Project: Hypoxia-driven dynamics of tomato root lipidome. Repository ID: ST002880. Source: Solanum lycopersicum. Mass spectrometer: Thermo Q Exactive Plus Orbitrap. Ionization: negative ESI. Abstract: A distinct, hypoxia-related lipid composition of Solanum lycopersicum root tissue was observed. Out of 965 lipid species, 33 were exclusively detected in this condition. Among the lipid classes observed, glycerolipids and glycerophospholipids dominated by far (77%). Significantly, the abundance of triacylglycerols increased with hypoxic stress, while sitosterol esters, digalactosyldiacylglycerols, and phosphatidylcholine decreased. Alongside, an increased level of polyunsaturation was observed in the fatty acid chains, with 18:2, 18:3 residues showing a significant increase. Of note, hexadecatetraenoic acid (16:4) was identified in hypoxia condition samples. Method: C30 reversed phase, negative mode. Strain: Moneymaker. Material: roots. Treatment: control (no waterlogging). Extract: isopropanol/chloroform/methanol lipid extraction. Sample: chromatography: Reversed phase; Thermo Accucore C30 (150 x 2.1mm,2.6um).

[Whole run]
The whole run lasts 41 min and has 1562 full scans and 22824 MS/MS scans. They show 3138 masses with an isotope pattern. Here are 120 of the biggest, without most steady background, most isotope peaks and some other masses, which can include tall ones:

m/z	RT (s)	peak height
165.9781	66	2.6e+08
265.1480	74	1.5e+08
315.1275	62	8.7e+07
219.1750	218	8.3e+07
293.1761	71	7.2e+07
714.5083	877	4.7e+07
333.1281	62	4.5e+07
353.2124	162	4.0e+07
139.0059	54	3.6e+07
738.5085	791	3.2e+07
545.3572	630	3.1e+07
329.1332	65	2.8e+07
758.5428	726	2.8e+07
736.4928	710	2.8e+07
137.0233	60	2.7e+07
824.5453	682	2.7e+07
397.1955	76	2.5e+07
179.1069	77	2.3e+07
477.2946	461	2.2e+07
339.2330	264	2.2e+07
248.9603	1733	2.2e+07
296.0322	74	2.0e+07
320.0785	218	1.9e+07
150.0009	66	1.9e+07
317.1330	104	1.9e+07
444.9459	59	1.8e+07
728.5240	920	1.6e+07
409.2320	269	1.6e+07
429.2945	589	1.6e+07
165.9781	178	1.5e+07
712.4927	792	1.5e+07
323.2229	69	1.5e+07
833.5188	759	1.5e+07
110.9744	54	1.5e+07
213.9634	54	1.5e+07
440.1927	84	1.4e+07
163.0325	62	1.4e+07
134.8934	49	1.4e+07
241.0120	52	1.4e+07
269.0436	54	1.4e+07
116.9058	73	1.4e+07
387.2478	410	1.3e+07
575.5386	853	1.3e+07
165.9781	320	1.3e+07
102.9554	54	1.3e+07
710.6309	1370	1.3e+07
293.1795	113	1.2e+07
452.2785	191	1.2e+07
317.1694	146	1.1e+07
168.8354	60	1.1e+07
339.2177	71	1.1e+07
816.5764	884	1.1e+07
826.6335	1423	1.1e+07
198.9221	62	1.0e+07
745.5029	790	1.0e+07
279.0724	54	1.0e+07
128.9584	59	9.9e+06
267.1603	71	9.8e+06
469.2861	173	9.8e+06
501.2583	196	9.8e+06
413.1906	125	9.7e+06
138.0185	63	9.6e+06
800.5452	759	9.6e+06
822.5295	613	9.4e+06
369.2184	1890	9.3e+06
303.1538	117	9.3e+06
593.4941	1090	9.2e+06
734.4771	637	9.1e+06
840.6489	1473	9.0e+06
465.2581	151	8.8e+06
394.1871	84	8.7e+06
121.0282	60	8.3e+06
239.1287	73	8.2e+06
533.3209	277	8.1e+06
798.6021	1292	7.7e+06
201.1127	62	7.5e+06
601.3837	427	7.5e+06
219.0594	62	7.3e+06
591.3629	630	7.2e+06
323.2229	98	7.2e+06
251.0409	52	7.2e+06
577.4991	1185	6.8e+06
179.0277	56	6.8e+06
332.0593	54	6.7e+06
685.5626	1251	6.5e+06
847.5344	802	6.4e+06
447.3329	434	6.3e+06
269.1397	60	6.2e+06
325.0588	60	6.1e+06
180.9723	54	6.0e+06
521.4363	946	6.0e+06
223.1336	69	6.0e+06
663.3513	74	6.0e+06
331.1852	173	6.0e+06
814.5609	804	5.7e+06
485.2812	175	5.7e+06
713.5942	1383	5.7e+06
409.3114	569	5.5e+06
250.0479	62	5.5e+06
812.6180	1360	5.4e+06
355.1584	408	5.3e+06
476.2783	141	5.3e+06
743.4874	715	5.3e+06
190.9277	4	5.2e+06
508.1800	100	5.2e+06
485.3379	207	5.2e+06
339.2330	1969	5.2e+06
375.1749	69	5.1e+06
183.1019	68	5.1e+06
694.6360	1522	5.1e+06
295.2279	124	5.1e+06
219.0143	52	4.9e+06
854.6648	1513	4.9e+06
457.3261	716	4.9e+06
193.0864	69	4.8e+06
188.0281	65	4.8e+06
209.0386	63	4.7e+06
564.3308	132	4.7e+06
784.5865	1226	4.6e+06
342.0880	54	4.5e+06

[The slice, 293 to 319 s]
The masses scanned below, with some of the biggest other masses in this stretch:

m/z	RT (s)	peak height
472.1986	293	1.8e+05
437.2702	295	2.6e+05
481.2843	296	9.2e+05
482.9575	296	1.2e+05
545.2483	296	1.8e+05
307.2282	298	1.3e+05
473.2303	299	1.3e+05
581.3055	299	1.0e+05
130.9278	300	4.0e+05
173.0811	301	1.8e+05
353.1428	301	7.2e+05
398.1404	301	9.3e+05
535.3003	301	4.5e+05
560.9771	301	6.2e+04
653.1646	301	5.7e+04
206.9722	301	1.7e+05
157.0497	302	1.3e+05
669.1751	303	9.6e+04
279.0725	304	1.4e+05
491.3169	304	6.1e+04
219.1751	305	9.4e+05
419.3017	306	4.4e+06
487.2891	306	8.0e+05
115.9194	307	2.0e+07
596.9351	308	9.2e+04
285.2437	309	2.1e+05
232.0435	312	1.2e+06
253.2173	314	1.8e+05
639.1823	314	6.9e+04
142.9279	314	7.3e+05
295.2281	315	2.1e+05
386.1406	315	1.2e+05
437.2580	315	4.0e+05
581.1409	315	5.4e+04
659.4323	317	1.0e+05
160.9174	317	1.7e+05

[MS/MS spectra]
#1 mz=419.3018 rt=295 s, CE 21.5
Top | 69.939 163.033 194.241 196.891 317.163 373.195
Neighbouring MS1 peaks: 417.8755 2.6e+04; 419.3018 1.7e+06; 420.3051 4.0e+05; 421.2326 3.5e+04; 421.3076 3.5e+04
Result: Tentative composition C22H43O7-. A better scan would help confirm this. Some main peaks are unassigned, so the spectrum may be mixed.

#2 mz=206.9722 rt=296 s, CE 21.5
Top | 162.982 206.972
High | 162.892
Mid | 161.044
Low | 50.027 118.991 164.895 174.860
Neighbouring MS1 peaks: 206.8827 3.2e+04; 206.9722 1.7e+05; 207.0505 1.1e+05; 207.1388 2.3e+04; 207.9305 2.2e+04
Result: Likely inorganic or metal-containing ion. Confidence 0.80. The spectrum may be mixed.

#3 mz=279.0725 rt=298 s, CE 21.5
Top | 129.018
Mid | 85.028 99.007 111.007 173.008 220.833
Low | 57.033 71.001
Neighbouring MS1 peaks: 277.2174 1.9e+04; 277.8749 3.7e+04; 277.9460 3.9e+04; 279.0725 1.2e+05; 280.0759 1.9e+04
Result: Ion formula C10H15O9-; adduct and structure open.

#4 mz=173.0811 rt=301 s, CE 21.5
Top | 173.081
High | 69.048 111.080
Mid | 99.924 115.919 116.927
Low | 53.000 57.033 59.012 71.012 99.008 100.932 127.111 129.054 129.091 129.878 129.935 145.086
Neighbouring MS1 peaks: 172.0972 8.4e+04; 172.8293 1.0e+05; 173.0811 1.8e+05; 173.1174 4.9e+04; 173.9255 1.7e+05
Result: Likely inorganic or metal-containing ion. A better scan would help confirm this. Confidence 0.78.

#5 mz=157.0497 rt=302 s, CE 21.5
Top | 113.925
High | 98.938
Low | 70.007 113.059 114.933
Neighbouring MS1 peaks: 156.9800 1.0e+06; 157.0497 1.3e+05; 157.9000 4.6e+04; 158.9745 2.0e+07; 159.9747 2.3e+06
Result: Likely inorganic or metal-containing ion. Confidence 0.80. The spectrum may be mixed.

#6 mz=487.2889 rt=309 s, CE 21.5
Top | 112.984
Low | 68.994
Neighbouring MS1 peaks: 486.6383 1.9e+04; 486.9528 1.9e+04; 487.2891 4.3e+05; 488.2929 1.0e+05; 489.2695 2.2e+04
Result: Tentative composition C23H44NaO9-. Another ion of the same compound would help confirm this.

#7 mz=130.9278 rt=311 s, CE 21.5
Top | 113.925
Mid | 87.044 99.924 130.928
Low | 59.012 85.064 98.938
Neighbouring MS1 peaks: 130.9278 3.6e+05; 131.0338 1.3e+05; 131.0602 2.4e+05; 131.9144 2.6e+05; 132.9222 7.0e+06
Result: Likely inorganic or metal-containing ion. Confidence 0.80. The spectrum may be mixed.

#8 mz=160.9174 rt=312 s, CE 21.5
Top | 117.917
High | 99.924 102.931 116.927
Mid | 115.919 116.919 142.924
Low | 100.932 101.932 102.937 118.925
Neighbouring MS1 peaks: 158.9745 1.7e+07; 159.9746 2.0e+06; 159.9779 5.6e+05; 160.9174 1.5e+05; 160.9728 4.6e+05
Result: Likely inorganic or metal-containing ion. Confidence 0.80. The spectrum may be mixed.

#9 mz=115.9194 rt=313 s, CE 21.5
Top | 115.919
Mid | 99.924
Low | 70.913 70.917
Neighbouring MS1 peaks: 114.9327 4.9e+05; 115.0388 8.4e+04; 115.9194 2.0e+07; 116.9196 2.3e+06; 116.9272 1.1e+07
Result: Likely inorganic or metal-containing ion. A better scan would help confirm this. Confidence 0.78.

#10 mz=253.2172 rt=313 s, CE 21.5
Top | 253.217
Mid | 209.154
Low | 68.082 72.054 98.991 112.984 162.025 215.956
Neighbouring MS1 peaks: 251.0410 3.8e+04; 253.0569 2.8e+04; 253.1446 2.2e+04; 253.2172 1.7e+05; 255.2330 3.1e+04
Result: A weak lead: FA 16:1, C16H30O2, [M-H]-.

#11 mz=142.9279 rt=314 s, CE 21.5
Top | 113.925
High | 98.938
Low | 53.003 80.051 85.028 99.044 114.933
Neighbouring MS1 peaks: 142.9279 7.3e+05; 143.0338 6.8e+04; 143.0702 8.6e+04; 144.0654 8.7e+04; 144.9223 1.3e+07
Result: Likely inorganic or metal-containing ion. A better scan would help confirm this. Confidence 0.78.

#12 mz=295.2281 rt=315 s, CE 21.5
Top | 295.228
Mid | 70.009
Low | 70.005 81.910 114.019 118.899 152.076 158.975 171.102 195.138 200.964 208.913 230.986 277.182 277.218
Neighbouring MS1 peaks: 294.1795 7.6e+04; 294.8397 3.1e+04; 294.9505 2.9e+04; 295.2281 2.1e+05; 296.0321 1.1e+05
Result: Tentative composition C18H31O3-.

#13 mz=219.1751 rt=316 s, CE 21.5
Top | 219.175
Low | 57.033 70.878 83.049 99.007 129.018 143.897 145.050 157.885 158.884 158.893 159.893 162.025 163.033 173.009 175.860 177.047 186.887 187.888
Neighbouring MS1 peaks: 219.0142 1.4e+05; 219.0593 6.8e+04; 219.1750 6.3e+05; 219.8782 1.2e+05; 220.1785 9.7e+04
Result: Likely inorganic or metal-containing ion. A better scan would help confirm this. Confidence 0.78.

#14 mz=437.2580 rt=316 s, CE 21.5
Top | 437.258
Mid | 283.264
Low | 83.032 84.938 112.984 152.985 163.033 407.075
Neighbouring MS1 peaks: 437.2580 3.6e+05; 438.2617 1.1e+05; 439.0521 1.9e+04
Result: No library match. Candidate ion formulas, none certain: C23H38N2O4P- 0.10.

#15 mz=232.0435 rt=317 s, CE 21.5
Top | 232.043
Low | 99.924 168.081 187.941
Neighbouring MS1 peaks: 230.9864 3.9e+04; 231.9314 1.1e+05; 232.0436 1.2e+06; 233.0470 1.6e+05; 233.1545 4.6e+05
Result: Likely inorganic or metal-containing ion. Confidence 0.80.

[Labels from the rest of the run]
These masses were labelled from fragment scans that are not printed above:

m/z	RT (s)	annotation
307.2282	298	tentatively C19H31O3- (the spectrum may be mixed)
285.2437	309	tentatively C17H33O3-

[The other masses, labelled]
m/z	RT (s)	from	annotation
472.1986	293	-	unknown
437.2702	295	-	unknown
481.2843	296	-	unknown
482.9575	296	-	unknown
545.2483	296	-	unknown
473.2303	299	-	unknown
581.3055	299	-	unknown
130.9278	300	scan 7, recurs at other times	probably an inorganic or metal-containing ion (perhaps background, or a peak's tail)
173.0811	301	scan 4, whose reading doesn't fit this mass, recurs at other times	unknown (perhaps background, or a peak's tail)
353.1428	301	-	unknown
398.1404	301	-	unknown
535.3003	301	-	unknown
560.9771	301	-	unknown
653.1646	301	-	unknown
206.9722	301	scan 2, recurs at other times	probably an inorganic or metal-containing ion (perhaps background, or a peak's tail)
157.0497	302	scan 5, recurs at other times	probably an inorganic or metal-containing ion (perhaps background, or a peak's tail)
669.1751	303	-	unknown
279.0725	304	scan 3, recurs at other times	probably C10H15O9- (perhaps background, or a peak's tail)
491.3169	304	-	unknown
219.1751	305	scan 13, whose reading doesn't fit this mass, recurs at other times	unknown (perhaps background, or a peak's tail)
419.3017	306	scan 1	tentatively C22H43O7- (the spectrum may be mixed)
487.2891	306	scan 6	tentatively C23H44NaO9-
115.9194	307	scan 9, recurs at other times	probably an inorganic or metal-containing ion (perhaps background, or a peak's tail)
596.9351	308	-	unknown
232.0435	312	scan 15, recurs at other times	probably an inorganic or metal-containing ion (perhaps background, or a peak's tail)
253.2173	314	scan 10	tentatively FA 16:1, C16H30O2 [M-H]-
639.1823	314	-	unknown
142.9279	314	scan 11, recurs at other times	probably an inorganic or metal-containing ion (perhaps background, or a peak's tail)
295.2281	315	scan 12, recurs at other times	tentatively C18H31O3- (perhaps background, or a peak's tail)
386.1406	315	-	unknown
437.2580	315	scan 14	unknown
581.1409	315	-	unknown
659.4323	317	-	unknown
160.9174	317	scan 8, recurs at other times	probably an inorganic or metal-containing ion (perhaps background, or a peak's tail)